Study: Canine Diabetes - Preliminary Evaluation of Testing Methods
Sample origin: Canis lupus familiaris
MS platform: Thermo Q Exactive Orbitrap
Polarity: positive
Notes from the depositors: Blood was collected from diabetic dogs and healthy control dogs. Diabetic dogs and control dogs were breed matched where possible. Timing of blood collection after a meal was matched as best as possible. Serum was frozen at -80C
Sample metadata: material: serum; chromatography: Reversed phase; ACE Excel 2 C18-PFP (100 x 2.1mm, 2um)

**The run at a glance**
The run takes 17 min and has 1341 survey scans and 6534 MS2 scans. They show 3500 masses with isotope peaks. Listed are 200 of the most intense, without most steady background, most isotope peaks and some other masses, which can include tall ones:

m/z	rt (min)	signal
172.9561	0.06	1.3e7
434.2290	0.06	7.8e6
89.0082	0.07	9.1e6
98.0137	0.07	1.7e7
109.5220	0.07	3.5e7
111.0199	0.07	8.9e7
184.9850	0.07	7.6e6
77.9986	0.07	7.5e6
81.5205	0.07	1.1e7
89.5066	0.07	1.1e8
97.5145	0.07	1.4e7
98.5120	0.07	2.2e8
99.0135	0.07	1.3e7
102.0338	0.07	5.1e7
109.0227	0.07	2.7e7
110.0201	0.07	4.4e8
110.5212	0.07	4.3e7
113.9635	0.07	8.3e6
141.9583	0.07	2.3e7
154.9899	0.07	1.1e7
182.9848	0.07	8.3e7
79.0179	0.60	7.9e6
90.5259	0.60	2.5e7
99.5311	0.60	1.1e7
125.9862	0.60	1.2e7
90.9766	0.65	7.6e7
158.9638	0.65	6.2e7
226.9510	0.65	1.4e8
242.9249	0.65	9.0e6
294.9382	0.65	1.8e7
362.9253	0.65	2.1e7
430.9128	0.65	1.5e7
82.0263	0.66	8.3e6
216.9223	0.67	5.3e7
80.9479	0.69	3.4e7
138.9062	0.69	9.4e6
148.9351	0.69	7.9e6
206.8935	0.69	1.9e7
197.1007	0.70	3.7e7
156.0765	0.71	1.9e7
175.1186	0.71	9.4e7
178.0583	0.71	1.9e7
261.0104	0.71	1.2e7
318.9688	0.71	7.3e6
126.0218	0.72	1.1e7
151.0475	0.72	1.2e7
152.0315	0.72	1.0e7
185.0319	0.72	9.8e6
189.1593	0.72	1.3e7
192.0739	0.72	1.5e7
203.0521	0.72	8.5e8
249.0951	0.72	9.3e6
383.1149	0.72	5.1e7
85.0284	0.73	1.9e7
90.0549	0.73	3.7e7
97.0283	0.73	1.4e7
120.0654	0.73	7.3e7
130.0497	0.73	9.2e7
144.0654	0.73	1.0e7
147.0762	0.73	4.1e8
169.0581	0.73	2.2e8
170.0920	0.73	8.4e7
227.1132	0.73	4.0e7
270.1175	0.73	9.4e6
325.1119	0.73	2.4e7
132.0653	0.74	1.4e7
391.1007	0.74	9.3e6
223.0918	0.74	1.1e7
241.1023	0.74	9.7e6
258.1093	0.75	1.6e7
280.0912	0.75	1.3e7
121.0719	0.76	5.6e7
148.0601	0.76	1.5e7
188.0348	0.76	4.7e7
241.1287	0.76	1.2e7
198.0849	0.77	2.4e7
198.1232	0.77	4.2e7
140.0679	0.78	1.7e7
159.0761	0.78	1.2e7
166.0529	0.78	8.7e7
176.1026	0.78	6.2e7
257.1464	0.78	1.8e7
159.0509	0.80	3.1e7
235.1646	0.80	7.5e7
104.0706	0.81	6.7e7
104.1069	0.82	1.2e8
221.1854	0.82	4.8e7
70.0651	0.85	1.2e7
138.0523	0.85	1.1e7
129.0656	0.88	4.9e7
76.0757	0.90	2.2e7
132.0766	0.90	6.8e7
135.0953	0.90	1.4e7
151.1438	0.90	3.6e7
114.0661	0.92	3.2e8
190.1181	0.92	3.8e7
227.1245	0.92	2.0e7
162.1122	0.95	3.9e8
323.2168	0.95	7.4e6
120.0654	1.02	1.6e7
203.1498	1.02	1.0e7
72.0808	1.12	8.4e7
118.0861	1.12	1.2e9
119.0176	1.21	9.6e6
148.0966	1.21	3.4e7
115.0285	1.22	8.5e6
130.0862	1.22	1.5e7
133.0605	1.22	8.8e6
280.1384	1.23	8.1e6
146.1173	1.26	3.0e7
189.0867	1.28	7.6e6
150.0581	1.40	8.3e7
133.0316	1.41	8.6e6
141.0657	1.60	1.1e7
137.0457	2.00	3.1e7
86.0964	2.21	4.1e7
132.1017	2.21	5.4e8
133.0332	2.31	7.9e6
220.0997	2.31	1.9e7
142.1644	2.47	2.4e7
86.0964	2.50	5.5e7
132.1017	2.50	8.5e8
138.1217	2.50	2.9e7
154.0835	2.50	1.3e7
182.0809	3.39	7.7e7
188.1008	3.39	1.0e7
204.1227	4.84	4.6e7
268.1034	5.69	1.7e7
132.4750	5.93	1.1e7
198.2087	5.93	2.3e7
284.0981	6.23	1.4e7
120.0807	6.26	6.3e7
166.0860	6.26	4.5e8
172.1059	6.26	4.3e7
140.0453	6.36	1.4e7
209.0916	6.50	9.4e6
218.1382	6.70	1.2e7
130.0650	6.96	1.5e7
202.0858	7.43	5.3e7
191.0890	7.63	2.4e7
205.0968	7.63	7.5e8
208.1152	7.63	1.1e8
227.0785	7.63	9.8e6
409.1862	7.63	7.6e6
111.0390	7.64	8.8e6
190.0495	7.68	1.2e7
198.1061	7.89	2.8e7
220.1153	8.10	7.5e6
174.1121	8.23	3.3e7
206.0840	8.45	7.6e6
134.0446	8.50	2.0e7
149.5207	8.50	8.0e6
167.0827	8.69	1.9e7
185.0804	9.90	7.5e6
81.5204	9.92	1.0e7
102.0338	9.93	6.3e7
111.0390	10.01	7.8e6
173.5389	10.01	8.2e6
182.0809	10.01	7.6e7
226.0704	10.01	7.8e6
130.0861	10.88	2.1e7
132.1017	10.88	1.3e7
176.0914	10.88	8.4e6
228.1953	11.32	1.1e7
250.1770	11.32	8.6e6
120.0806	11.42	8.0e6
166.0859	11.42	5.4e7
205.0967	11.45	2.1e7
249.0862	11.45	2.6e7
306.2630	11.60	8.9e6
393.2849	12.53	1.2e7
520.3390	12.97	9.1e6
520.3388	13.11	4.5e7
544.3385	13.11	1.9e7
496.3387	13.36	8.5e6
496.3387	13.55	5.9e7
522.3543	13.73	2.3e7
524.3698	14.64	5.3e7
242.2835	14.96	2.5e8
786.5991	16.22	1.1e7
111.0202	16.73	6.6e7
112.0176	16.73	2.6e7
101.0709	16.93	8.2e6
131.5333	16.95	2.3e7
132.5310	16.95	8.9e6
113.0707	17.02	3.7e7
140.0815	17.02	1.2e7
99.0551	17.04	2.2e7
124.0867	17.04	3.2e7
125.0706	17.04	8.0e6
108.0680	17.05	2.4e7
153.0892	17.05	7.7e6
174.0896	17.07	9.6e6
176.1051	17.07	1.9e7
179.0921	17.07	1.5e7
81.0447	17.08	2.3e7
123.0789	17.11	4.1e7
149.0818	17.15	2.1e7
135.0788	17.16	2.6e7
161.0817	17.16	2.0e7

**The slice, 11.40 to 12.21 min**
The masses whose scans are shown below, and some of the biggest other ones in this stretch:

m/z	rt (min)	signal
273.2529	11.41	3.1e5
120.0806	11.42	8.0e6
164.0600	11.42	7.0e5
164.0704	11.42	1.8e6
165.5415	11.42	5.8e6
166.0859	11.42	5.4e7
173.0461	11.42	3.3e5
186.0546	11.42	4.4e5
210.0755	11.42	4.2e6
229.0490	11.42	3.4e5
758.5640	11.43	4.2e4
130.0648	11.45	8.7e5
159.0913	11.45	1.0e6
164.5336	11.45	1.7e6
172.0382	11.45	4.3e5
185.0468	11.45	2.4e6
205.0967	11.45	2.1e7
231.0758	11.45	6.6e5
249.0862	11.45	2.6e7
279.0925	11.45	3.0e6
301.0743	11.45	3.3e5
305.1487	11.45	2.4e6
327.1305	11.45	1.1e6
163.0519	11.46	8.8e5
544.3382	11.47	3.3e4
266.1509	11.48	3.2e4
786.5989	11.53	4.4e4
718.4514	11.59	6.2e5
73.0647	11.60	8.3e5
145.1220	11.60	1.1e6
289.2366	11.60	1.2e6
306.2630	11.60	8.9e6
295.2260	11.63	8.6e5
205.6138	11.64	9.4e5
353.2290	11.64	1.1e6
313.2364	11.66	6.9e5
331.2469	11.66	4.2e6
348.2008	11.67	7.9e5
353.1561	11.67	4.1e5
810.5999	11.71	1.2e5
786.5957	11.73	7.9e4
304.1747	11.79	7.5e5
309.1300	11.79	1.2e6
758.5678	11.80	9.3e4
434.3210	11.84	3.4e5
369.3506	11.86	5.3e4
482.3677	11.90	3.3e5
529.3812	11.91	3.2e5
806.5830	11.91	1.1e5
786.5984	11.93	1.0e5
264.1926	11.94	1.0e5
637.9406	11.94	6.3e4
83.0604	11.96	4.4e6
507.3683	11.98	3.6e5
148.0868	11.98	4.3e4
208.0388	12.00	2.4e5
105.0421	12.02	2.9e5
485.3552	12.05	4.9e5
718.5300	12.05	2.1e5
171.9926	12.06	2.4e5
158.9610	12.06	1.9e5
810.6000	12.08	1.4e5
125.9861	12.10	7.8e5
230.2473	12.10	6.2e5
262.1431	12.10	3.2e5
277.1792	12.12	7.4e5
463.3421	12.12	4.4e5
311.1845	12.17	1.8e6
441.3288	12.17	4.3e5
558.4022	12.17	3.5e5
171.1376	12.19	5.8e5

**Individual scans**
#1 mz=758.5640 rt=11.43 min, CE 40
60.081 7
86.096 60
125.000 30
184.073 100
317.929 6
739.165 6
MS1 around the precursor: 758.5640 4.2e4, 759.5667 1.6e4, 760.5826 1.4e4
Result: Lipid PC 34:2 (C42H80NO8P, [M+H]+); chains and positions are not fixed.
Fragment ions:
184.073: C5H15NO4P+
125.000: C2H6O4P+
86.096: C5H12N+
60.081: C3H10N+

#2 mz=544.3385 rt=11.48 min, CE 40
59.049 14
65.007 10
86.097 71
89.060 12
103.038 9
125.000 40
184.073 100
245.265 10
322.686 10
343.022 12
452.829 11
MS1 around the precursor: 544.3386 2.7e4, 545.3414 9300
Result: Probably LPC 20:4, C28H50NO7P, as [M+H]+.
Fragment ions:
184.073: C5H15NO4P+
125.000: C2H6O4P+
103.038: C4H7O3+
86.097: C5H12N+
59.049: C3H7O+

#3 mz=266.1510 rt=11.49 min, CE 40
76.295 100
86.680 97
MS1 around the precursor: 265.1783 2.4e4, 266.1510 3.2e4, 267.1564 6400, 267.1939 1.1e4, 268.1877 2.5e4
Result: Ion formula C13H25KNO2+; adduct and structure open. Another ion of the same compound would help confirm this. Much of the strong signal is not assigned to this ion.

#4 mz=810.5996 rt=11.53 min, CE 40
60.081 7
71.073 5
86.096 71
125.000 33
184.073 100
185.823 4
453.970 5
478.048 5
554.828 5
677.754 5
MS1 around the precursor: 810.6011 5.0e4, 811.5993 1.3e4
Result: Lipid: PC 38:4 (C46H84NO8P, [M+H]+).
Fragment ions:
184.073: C5H15NO4P+
125.000: C2H6O4P+
86.096: C5H12N+
60.081: C3H10N+

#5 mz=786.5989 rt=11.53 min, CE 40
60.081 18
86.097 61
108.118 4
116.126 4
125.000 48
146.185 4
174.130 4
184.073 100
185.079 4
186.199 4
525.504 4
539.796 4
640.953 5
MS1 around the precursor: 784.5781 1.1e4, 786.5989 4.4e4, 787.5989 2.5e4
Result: [M+H]+ of PC 36:2, C44H84NO8P (rule-based lipid annotation). Only the total of carbons and double bonds is known.
Fragment ions:
525.504: C37H65O+
184.073: C5H15NO4P+
125.000: C2H6O4P+
86.097: C5H12N+
60.081: C3H10N+

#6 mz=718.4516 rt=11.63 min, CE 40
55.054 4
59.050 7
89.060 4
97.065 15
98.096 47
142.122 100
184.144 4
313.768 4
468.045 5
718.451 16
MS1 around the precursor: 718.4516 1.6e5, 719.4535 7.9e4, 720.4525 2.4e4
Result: [M+H]+ of C40H63NO10; a weak lead is CCC1CCCC(OC2CCC(N(C)C)C(C)O2)C(C)C(=O)C2=CC3C(C=CC4CC(OC5OC(C)C(OC)C(O)C5OC)CC43)C2CC(=O)O1 or something close to it. Likely class: Organooxygen compounds.
Fragment ions:
718.451: C40H64NO10+ (precursor)
142.122: C8H16NO+
98.096: C6H12N+
97.065: C6H9O+
59.050: C3H7O+
55.054: C4H7+
Candidates for C40H63NO10 [M+H]+, with the chance of each:
CCC1CCCC(OC2CCC(N(C)C)C(C)O2)C(C)C(=O)C2=CC3C(C=CC4CC(OC5OC(C)C(OC)C(O)C5OC)CC43)C2CC(=O)O1 0.07
Spinosyn K, CCC1CCCC(OC2CCC(N(C)C)C(C)O2)C(C)C(=O)C2=CC3C(C=CC4CC(OC5OC(C)C(O)C(OC)C5OC)CC43)C2CC(=O)O1 0.04
Spinosyn H, CCC1CCCC(OC2CCC(N(C)C)C(C)O2)C(C)C(=O)C2=CC3C(C=CC4CC(OC5OC(C)C(OC)C(OC)C5O)CC43)C2CC(=O)O1 0.03
other 0.86

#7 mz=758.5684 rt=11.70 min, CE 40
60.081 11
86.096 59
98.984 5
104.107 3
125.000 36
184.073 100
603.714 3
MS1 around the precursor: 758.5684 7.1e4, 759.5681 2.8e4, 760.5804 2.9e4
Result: Lipid: PC 34:2 (C42H80NO8P, [M+H]+).
Fragment ions:
184.073: C5H15NO4P+
125.000: C2H6O4P+
98.984: H4O4P+
86.096: C5H12N+
60.081: C3H10N+

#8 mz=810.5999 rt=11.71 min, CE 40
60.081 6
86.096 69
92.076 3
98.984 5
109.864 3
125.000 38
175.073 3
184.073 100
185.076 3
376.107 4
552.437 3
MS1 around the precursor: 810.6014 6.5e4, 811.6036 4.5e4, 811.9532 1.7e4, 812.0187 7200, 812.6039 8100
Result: [M+H]+ of PC 38:4, C46H84NO8P (rule-based lipid annotation). Sum composition; the individual chains are not resolved.
Fragment ions:
184.073: C5H15NO4P+
125.000: C2H6O4P+
98.984: H4O4P+
86.096: C5H12N+
60.081: C3H10N+

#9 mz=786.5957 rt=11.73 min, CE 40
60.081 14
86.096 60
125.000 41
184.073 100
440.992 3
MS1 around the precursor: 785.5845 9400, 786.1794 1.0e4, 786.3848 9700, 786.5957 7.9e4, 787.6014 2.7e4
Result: phosphatidylcholine; PC 36:2; C44H84NO8P; [M+H]+. Sum composition; the individual chains are not resolved.
Fragment ions:
184.073: C5H15NO4P+
125.000: C2H6O4P+
86.096: C5H12N+
60.081: C3H10N+

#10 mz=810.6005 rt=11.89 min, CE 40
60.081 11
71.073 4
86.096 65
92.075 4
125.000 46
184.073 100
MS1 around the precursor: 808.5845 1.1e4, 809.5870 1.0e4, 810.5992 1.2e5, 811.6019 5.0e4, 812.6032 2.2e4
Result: Fragments are those of a phosphatidylcholine. Mass fits PC 38:4, C46H84NO8P, as [M+H]+.
Fragment ions:
184.073: C5H15NO4P+
125.000: C2H6O4P+
86.096: C5H12N+
60.081: C3H10N+

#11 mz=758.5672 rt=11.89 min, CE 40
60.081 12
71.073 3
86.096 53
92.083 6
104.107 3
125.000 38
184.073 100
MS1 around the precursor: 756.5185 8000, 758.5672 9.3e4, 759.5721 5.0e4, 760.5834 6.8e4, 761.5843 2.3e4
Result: Lipid: PC 34:2 (C42H80NO8P, [M+H]+).
Fragment ions:
184.073: C5H15NO4P+
125.000: C2H6O4P+
86.096: C5H12N+
60.081: C3H10N+

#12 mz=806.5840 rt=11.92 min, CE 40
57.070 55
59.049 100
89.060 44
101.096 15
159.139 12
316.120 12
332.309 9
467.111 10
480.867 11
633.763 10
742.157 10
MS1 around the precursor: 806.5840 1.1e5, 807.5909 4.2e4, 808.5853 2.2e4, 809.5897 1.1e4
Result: C39H84NO15+; most likely C39H80O15 as [M+NH4]+. No structure assigned. Likely class: Organooxygen compounds. A better scan would help confirm this.
Fragment ions:
159.139: C9H19O2+
101.096: C6H13O+
89.060: C4H9O2+
59.049: C3H7O+
57.070: C4H9+

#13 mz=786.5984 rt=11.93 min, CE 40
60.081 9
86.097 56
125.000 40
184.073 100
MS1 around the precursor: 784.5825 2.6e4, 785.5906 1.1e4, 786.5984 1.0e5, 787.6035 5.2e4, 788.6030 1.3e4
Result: phosphatidylcholine; PC 36:2; C44H84NO8P; [M+H]+. Sum composition; the individual chains are not resolved.
Fragment ions:
184.073: C5H15NO4P+
125.000: C2H6O4P+
86.097: C5H12N+
60.081: C3H10N+

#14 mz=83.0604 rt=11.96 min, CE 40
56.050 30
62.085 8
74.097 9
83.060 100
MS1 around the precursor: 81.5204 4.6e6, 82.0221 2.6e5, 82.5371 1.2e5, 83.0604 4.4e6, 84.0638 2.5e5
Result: Ion formula C4H7N2+; adduct and structure open.
Fragment ions:
83.060: C4H7N2+ (precursor)
56.050: C3H6N+
Candidates for C4H6N2 [M+H]+, with the chance of each:
Fomepizole, Cc1cn[nH]c1 0.07
1-Methylimidazole, Cn1ccnc1 0.05
other 0.88

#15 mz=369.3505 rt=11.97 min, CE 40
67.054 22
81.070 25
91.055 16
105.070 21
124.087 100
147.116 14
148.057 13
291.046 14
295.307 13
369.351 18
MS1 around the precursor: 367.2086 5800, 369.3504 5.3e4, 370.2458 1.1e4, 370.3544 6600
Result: Ion formula probably C27H45+. This spectrum alone may not be enough to confirm it. Much of the strong signal is not assigned to this ion.

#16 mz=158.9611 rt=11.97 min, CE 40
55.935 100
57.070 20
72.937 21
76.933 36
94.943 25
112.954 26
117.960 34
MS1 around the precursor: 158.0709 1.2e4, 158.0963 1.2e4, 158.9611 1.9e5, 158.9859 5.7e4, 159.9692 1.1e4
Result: Reads as inorganic or metal-containing ion.

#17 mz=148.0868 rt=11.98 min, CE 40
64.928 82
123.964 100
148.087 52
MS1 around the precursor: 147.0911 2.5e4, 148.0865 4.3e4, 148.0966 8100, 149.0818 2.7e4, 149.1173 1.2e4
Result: Reads as inorganic or metal-containing ion. A better scan would help confirm this.

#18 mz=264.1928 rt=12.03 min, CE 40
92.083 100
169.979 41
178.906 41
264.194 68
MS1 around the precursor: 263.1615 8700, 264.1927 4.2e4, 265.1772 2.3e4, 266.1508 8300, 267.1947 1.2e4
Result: Ion formula probably C12H22N7+. Another ion of the same compound would help confirm this. Much of the strong signal is not assigned to this ion.

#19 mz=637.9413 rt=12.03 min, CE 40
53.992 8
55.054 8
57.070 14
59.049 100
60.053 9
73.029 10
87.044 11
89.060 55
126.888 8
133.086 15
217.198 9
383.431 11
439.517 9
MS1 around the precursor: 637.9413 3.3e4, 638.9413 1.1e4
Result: Tentative formulas, best first: C15H14NO23P2+ 0.46. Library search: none.

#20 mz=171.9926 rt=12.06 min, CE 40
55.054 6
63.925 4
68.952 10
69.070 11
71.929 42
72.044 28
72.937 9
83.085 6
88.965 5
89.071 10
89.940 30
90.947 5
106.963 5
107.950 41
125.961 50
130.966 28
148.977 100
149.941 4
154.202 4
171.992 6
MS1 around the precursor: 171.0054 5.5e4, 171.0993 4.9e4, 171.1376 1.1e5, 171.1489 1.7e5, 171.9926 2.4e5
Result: Reads as inorganic or metal-containing ion.

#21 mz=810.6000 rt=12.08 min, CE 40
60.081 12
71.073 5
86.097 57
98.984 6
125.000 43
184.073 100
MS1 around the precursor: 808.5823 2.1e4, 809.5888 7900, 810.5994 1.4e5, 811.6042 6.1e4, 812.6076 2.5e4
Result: Lipid: PC 38:4 (C46H84NO8P, [M+H]+).
Fragment ions:
184.073: C5H15NO4P+
125.000: C2H6O4P+
98.984: H4O4P+
86.097: C5H12N+
60.081: C3H10N+

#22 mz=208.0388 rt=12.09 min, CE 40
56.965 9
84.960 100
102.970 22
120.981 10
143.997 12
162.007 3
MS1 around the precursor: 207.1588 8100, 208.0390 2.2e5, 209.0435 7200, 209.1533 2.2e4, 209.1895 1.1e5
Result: Reads as inorganic or metal-containing ion.

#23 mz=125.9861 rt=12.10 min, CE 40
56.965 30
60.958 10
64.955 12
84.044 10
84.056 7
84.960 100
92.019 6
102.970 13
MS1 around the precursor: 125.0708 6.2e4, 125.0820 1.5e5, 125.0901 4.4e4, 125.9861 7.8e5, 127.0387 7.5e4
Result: Reads as inorganic or metal-containing ion.

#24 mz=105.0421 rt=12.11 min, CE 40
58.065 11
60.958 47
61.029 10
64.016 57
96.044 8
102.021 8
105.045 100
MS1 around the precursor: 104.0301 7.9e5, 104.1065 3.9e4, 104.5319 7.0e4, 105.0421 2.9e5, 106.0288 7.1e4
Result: No formula scored well. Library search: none.

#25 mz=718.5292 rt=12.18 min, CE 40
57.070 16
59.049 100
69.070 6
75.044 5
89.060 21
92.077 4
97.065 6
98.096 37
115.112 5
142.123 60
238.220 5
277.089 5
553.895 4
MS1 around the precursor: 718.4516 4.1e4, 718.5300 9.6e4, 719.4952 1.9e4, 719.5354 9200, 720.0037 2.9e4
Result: Ion formula C35H76NO13+; adduct and structure open. Likely class: Organooxygen compounds. A better scan would help confirm this.
Fragment ions:
115.112: C7H15O+
97.065: C6H9O+
89.060: C4H9O2+
75.044: C3H7O2+
69.070: C5H9+
59.049: C3H7O+
57.070: C4H9+

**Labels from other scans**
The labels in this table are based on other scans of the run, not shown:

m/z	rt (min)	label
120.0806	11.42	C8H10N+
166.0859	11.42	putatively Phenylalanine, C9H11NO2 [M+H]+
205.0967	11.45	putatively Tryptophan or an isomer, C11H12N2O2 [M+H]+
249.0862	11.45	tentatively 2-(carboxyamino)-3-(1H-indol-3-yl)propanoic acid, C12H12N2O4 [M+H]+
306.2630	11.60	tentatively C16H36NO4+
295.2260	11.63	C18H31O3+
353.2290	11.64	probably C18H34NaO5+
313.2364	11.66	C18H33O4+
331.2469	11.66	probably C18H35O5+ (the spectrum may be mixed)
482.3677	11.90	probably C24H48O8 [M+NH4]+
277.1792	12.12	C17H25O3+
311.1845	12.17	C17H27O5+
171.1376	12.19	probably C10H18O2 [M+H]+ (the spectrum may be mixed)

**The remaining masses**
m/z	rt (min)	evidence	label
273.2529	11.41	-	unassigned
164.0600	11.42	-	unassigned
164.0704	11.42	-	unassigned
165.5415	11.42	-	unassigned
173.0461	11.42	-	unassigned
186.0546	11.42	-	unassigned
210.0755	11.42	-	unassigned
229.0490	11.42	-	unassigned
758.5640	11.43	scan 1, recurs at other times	PC 34:2, C42H80NO8P [M+H]+ (perhaps background, or a peak's tail)
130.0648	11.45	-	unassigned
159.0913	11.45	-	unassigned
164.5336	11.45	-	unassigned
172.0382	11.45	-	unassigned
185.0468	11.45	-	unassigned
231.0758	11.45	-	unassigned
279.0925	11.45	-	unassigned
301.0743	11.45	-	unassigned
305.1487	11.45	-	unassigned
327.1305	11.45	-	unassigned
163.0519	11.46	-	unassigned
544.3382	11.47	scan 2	likely LPC 20:4, C28H50NO7P [M+H]+
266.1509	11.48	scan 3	probably C13H25KNO2+ (the spectrum may be mixed)
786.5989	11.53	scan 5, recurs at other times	PC 36:2, C44H84NO8P [M+H]+ (perhaps background, or a peak's tail)
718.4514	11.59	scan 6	tentatively CCC1CCCC(OC2CCC(N(C)C)C(C)O2)C(C)C(=O)C2=CC3C(C=CC4CC(OC5OC(C)C(OC)C(O)C5OC)CC43)C2CC(=O)O1 or an isomer, C40H63NO10 [M+H]+
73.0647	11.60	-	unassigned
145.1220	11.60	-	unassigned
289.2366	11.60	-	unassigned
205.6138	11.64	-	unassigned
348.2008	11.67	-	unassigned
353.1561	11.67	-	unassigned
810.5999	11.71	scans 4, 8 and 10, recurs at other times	PC 38:4, C46H84NO8P [M+H]+ (perhaps background, or a peak's tail)
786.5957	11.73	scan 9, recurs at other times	PC 36:2, C44H84NO8P [M+H]+ (perhaps background, or a peak's tail)
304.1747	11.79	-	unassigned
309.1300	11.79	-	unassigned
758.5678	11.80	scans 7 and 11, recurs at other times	PC 34:2, C42H80NO8P [M+H]+ (perhaps background, or a peak's tail)
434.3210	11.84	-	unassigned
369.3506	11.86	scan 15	tentatively C27H45+ (the spectrum may be mixed)
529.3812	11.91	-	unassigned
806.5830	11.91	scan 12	probably C39H80O15 [M+NH4]+
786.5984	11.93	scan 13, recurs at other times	PC 36:2, C44H84NO8P [M+H]+ (perhaps background, or a peak's tail)
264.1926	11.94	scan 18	tentatively C12H22N7+ (the spectrum may be mixed)
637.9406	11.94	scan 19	unassigned
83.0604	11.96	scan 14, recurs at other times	C4H7N2+ (perhaps background, or a peak's tail)
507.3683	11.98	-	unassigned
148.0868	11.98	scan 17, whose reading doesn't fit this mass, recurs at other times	unassigned (perhaps background, or a peak's tail)
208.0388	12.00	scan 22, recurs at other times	probably an inorganic or metal-containing ion (perhaps background, or a peak's tail)
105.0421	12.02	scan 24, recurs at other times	unassigned (perhaps background, or a peak's tail)
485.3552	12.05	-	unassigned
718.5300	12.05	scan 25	probably C35H76NO13+
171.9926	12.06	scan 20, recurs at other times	probably an inorganic or metal-containing ion (perhaps background, or a peak's tail)
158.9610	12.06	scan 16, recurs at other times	probably an inorganic or metal-containing ion (perhaps background, or a peak's tail)
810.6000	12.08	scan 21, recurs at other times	PC 38:4, C46H84NO8P [M+H]+ (perhaps background, or a peak's tail)
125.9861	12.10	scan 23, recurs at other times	probably an inorganic or metal-containing ion (perhaps background, or a peak's tail)
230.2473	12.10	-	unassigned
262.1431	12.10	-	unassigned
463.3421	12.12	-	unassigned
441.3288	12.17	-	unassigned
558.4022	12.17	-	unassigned